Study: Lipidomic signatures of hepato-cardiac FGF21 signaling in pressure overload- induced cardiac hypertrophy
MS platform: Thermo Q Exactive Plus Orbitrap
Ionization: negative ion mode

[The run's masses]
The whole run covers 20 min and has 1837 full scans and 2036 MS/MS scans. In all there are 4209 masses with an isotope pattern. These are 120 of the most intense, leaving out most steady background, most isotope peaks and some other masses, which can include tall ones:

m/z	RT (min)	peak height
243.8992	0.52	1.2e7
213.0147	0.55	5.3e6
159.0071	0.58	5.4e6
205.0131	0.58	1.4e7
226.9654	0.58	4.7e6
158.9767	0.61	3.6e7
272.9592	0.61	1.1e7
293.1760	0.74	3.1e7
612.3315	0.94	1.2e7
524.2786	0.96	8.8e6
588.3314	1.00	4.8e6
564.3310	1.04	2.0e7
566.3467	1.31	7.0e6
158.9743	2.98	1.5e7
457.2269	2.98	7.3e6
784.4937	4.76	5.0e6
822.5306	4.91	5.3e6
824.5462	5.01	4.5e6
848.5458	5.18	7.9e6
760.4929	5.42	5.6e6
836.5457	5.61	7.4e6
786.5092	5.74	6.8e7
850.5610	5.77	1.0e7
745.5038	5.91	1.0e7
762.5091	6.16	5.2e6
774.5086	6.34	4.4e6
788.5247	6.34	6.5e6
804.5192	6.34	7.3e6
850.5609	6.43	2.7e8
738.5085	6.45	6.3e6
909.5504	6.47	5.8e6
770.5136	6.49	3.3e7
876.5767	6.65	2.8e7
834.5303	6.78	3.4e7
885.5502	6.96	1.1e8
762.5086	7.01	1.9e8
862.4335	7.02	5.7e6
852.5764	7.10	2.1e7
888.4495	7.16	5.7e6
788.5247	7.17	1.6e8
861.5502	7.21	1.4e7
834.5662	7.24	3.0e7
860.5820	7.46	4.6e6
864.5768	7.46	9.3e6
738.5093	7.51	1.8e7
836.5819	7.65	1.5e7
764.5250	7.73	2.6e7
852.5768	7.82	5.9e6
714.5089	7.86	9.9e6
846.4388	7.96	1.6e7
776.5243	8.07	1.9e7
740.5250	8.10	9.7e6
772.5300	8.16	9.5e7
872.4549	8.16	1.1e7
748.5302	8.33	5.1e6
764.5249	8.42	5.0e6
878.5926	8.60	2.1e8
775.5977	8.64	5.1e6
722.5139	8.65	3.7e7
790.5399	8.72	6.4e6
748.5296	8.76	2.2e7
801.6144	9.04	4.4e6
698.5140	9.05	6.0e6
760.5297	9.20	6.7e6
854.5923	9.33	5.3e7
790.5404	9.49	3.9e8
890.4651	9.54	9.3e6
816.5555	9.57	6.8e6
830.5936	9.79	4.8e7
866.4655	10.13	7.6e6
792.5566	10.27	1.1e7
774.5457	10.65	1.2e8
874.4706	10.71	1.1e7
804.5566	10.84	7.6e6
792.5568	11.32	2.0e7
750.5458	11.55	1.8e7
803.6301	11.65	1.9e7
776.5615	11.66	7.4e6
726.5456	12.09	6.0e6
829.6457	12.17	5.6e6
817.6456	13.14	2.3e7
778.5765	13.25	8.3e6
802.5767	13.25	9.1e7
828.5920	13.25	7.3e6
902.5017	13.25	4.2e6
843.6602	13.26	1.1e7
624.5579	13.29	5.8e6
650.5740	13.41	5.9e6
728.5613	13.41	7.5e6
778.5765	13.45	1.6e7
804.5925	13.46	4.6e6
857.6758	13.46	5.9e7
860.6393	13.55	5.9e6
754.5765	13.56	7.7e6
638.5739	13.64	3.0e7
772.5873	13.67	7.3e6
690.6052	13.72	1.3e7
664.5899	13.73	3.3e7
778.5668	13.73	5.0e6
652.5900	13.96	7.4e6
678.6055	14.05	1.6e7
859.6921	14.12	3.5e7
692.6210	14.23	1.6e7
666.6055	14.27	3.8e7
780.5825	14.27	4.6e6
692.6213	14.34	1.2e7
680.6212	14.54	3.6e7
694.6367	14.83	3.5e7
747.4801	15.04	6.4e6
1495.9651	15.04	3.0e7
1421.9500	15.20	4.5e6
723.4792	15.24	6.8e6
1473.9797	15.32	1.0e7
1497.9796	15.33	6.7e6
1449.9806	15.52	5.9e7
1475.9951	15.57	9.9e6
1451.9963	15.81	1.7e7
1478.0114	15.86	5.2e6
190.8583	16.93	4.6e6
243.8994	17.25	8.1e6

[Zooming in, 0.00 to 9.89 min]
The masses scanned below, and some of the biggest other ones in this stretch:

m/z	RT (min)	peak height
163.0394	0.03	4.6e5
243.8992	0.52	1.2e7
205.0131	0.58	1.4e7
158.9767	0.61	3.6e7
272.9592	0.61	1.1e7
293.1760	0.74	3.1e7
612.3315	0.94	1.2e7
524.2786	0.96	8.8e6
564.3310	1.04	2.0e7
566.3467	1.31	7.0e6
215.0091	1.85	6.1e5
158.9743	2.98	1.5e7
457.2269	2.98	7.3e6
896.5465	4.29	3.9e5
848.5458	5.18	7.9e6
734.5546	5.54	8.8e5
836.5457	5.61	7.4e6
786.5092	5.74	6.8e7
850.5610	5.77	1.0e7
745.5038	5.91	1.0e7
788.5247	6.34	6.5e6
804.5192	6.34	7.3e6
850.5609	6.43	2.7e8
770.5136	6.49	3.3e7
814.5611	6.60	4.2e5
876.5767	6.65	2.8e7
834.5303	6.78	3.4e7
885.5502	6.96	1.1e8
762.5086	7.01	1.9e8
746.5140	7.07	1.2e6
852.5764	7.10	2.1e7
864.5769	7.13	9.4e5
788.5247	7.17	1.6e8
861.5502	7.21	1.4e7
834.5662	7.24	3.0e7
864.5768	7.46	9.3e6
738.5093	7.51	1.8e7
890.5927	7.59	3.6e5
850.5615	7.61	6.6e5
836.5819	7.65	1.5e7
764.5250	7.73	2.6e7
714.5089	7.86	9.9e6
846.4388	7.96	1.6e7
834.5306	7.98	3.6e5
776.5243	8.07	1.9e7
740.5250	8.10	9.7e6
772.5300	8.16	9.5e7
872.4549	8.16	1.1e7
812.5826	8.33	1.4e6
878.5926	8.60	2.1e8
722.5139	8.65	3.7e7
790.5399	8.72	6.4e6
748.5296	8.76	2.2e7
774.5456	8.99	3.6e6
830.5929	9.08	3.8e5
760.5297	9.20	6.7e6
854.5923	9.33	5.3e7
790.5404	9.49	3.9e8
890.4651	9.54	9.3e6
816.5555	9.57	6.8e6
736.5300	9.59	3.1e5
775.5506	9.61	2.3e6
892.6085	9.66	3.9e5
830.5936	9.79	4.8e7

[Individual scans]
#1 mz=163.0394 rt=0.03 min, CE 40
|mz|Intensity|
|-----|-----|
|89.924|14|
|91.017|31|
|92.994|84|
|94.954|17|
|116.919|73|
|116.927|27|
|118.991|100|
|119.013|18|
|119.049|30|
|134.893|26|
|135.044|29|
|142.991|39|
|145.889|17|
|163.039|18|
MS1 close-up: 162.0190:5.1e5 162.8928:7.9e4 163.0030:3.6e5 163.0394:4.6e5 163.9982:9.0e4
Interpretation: Mass differences fit CO2 to 119.049. No formula scored well. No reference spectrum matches. The spectrum may be mixed.

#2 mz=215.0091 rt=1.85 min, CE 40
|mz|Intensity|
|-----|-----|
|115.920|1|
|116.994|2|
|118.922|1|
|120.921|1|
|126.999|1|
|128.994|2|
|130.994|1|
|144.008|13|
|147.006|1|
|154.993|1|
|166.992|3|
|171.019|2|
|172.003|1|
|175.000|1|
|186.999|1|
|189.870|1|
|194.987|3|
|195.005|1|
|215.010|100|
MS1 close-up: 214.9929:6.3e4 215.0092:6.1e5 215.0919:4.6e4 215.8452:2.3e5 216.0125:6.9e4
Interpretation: Likely metal adduct ion. Confidence 0.53.

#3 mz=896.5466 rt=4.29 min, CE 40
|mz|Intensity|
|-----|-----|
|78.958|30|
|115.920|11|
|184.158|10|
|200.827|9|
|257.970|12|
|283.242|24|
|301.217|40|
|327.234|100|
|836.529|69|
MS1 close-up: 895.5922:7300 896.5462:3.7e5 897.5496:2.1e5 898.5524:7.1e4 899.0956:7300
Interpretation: The ion is C51H79NO10P-.

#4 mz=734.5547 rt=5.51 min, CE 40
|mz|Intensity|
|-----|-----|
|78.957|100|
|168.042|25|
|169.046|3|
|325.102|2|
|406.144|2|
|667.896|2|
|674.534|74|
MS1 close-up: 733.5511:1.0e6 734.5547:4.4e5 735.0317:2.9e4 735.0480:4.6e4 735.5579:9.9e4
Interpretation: The ion is C39H78N2O8P-. The selected precursor is its M+1 isotope peak.

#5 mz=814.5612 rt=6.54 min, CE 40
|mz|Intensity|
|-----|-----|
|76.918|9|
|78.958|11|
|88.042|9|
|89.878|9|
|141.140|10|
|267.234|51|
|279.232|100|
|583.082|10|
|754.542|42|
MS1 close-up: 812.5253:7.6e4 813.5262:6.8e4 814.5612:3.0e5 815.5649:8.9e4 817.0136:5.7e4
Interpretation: The ion is C44H81NO10P-. A better scan would help confirm this.

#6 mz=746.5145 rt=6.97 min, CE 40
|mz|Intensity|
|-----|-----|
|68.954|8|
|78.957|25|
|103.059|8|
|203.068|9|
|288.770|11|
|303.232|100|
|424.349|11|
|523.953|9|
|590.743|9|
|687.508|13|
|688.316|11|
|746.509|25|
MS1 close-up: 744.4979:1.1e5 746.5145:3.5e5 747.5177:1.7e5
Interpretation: Ion C43H73NO7P-, likely [M-H]- of C43H74NO7P; structure open. Confidence 0.72.
Annotated peaks:
  303.232 = C20H31O2-
  746.509 = C43H73NO7P- (precursor)

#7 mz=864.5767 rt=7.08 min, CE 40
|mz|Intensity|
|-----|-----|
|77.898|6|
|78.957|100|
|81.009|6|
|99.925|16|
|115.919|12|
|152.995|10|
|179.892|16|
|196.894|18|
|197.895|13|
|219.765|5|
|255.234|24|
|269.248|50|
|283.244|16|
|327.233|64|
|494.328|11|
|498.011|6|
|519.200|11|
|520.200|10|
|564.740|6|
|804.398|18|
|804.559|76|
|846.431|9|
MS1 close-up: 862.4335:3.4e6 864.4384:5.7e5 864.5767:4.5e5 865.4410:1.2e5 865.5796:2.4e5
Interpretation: The ion is C48H83NO10P-. The spectrum may be mixed.

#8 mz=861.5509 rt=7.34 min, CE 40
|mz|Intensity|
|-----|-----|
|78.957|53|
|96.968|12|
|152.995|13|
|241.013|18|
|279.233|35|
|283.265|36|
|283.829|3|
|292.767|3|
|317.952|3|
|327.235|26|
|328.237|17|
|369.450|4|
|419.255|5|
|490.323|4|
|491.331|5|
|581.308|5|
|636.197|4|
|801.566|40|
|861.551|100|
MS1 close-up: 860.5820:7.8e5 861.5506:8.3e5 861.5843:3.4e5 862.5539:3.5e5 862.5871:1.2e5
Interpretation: The ion is C45H82O13P-.

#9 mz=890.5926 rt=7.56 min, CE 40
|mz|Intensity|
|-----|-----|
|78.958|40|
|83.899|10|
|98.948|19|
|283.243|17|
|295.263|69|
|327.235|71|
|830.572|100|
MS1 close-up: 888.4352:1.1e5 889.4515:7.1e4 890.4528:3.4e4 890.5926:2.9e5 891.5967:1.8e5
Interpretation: The ion is C50H85NO10P-.

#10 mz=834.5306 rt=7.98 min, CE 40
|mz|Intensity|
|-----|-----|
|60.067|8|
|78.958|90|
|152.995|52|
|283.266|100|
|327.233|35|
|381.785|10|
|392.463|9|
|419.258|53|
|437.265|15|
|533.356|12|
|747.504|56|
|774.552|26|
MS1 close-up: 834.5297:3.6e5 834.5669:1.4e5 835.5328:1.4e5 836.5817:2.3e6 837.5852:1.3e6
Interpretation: The ion is C46H77NO10P-.

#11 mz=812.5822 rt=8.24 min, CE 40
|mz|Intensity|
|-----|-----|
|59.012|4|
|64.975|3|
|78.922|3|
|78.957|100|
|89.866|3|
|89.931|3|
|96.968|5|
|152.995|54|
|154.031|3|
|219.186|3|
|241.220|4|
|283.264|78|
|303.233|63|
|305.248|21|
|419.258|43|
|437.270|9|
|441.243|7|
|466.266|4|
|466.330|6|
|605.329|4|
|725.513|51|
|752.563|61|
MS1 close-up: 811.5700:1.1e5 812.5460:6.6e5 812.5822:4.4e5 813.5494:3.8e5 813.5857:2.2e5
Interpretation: The ion is C45H83NO9P-. Confidence 0.95. Likely class: Glycerophospholipids. The spectrum may be mixed.
Annotated peaks:
  152.995 = C3H6O5P-
  283.264 = C18H35O2-
  303.233 = C20H31O2-
  305.248 = C20H33O2-
  419.258 = C28H35O3-
  437.270 = C28H37O4-
  441.243 = C30H33O3-
  466.330 = C23H49NO6P-
  725.513 = C41H74O8P- (C4H9NO lost)

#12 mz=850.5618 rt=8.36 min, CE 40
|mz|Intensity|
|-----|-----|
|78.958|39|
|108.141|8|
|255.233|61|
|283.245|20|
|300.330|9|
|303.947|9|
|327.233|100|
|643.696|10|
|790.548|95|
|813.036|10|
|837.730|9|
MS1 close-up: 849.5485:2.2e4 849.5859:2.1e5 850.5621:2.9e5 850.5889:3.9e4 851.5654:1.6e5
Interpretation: Tentative composition C47H81NO10P-. A better scan would help confirm this.

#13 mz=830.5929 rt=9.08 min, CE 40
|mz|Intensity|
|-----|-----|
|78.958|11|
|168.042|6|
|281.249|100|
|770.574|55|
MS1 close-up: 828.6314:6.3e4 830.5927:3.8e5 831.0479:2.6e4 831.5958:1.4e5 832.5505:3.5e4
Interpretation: Ion C45H85NO10P-, likely [M+HCOO]- of C44H84NO8P; structure open. Confidence 0.95. Likely class: Glycerophospholipids.
Annotated peaks:
  168.042 = C4H11NO4P-
  281.249 = C18H33O2-

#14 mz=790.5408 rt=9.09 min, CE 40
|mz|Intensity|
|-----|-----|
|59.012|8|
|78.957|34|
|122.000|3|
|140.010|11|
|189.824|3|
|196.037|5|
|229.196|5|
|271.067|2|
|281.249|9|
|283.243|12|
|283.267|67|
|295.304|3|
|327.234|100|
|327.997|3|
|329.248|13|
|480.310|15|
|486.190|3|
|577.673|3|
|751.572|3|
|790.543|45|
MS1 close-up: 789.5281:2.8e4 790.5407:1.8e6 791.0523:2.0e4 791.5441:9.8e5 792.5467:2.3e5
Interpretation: Ion C45H77NO8P-, likely [M-H]- of C45H78NO8P; structure open. Confidence 0.98. Likely class: Glycerophospholipids.
Annotated peaks:
  140.010 = C6H4O4-•
  229.196 = C17H25-
  281.249 = C18H33O2-
  283.243 = C21H31-
  327.234 = C22H31O2-
  329.248 = C22H33O2-
  790.543 = C45H77NO8P- (precursor)

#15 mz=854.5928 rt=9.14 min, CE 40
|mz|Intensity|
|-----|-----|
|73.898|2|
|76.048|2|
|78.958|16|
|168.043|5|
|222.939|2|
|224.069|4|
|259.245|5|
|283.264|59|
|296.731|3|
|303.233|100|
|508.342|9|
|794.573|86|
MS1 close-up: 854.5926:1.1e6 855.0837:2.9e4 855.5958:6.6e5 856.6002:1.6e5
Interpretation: [M+HCOO]- of PC 18:0_20:4, C46H84NO8P (rule-based lipid annotation).
Annotated peaks:
  168.043 = C4H11NO4P-
  283.264 = C18H35O2-
  303.233 = C20H31O2-

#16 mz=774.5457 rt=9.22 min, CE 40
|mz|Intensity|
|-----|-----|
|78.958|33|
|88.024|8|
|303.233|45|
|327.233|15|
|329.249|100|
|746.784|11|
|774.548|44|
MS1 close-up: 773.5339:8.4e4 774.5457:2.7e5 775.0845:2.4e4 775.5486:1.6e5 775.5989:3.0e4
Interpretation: [M-H]- of PE O-40:7, C45H78NO7P. Confidence 0.98.
Annotated peaks:
  303.233 = C20H31O2-
  327.233 = C22H31O2-
  329.249 = C22H33O2-
  774.548 = C45H77NO7P- (precursor)

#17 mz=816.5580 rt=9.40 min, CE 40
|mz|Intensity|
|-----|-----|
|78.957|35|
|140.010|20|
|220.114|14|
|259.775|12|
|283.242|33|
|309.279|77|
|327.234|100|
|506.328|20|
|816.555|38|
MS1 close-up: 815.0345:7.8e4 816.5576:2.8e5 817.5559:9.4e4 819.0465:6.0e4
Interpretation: [M-H]- of PE 20:1_22:6, C47H80NO8P (rule-based lipid annotation).
Annotated peaks:
  140.010 = C6H4O4-•
  309.279 = C20H37O2-
  506.328 = C32H44NO4-
  816.555 = C47H79NO8P- (precursor)

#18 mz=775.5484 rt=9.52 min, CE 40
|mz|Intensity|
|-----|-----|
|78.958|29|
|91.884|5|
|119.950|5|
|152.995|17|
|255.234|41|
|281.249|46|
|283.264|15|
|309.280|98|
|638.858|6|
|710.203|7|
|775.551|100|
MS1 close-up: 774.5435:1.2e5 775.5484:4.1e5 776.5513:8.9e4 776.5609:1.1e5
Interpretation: [M-H]- of PG 36:1, C42H81O10P (rule-based lipid annotation). Only the total of carbons and double bonds is known.
Annotated peaks:
  152.995 = C3H6O5P-
  255.234 = C16H31O2-
  281.249 = C18H33O2-
  283.264 = C18H35O2-
  309.280 = C20H37O2-
  775.551 = C42H80O10P- (precursor)

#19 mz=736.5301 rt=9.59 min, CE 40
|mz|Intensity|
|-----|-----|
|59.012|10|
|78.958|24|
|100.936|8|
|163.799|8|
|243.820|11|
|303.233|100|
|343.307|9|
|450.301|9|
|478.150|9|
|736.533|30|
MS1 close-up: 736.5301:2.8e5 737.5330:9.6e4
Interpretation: Tentative composition C42H75NO7P-.
Annotated peaks:
  303.233 = C20H31O2-
  736.533 = C42H75NO7P- (precursor)

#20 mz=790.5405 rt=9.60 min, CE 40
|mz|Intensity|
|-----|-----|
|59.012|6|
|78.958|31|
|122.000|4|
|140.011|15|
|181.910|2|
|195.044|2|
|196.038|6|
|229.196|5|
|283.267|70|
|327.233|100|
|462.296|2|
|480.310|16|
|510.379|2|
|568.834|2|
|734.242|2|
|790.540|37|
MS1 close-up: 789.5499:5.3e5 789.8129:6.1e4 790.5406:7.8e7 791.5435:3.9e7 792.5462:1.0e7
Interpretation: Ion C45H77NO8P-, likely [M-H]- of C45H78NO8P; structure open. Confidence 0.99. Likely class: Glycerophospholipids.
Annotated peaks:
  140.011 = C2H7NO4P-
  196.038 = C5H11NO5P-
  229.196 = C17H25-
  327.233 = C22H31O2-
  480.310 = C23H47NO7P-
  790.540 = C45H77NO8P- (precursor)

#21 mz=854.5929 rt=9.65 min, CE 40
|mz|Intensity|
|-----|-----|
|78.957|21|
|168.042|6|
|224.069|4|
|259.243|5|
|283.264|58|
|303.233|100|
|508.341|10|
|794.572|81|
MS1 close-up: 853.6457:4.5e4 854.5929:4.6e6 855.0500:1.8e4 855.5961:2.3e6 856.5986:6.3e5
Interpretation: The fragments point to phosphatidylcholine: PC 18:0_20:4, C46H84NO8P, [M+HCOO]-.
Annotated peaks:
  168.042 = C4H11NO4P-
  259.243 = C19H31-
  283.264 = C18H35O2-
  303.233 = C20H31O2-
  508.341 = C25H51NO7P-

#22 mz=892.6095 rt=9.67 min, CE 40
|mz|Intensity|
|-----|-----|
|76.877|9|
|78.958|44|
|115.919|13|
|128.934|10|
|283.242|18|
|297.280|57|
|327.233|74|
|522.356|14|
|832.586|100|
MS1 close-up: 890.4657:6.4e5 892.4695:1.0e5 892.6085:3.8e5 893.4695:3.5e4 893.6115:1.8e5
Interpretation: phosphatidylcholine; PC 19:0_22:6; C49H86NO8P; [M+HCOO]-. Double-bond positions are not determined.
Annotated peaks:
  297.280 = C19H37O2-
  327.233 = C22H31O2-
  522.356 = C26H53NO7P-
  832.586 = C48H83NO8P- (C2H4O2 lost)

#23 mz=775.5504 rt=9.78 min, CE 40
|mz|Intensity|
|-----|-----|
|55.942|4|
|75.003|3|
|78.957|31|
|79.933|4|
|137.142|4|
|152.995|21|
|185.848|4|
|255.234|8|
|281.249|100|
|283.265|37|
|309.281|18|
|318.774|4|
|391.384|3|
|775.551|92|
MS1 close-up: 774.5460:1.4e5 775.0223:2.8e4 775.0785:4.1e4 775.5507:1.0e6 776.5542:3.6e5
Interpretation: Probably PE O-40:7, C45H78NO7P, as [M-H]-. The selected precursor is its M+1 isotope peak. Confidence 0.80.

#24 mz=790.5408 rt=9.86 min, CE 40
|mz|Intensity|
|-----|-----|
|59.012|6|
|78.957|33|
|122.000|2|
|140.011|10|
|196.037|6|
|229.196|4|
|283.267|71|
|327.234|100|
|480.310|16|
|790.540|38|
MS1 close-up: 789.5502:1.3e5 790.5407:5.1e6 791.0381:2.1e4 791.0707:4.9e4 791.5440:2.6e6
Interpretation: Ion C45H77NO8P-, likely [M-H]- of C45H78NO8P; structure open. Confidence 1.00. Likely class: Glycerophospholipids.
Annotated peaks:
  140.011 = C2H7NO4P-
  196.037 = C5H11NO5P-
  229.196 = C17H25-
  327.234 = C22H31O2-
  790.540 = C45H77NO8P- (precursor)

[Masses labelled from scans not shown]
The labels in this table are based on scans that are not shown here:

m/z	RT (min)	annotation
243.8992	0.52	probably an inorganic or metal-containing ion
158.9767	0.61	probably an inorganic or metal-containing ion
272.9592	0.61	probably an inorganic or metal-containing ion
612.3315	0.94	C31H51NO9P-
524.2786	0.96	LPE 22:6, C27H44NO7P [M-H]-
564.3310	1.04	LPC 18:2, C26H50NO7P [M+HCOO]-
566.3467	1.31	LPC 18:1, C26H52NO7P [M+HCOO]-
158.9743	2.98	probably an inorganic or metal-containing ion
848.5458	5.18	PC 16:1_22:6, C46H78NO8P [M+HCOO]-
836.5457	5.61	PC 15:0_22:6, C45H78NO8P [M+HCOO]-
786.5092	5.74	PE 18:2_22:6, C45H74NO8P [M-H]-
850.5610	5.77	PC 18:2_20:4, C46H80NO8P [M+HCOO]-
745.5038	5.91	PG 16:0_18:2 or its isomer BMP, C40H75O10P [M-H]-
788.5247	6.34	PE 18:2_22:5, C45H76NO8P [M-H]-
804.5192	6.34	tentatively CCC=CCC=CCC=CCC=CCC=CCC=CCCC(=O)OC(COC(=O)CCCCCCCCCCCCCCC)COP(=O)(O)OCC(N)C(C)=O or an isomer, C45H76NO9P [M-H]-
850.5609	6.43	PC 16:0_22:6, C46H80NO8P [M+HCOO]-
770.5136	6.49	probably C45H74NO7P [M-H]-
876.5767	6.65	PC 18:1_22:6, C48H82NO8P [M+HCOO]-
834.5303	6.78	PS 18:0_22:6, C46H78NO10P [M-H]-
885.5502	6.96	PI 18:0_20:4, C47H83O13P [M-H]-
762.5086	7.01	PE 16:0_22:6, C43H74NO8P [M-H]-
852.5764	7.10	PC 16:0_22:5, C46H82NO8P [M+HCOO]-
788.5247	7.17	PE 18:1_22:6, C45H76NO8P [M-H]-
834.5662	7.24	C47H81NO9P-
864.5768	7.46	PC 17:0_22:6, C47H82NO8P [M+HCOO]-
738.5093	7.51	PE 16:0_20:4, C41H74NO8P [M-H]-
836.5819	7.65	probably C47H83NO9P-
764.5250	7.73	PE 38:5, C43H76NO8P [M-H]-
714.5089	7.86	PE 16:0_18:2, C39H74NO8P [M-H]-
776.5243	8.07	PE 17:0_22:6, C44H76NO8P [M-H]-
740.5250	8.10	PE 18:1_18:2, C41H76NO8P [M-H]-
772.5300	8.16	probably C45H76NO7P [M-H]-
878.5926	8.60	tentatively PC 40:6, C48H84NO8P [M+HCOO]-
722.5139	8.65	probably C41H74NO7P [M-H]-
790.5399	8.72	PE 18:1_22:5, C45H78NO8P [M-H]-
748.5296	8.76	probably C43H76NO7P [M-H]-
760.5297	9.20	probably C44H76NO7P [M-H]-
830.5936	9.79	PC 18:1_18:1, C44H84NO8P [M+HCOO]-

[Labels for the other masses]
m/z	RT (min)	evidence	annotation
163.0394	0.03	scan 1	unassigned
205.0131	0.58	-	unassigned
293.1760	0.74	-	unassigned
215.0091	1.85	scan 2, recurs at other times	probably a metal adduct ion (perhaps background, or a peak's tail)
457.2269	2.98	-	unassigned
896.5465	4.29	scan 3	probably C51H79NO10P-
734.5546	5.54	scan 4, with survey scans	probably an isotope peak of 733.5513
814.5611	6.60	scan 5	probably C44H81NO10P-
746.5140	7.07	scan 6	probably C43H74NO7P [M-H]-
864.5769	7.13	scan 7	probably C48H83NO10P- (the spectrum may be mixed)
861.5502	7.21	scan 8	probably C45H82O13P-
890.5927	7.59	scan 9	probably C50H85NO10P-
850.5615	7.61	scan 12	tentatively C47H81NO10P-
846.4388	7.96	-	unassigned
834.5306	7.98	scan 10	probably C46H77NO10P-
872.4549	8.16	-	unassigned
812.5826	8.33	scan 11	C45H83NO9P- (the spectrum may be mixed)
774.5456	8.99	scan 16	PE O-40:7, C45H78NO7P [M-H]-
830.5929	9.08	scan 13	probably C44H84NO8P [M+HCOO]-
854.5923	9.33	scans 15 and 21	PC 18:0_20:4, C46H84NO8P [M+HCOO]-
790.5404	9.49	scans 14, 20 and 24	probably C45H78NO8P [M-H]-
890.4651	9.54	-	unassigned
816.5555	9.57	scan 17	PE 20:1_22:6, C47H80NO8P [M-H]-
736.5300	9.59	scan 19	tentatively C42H75NO7P-
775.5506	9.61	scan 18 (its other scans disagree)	PG 36:1 or its isomer BMP, C42H81O10P [M-H]-
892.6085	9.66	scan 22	PC 19:0_22:6, C49H86NO8P [M+HCOO]-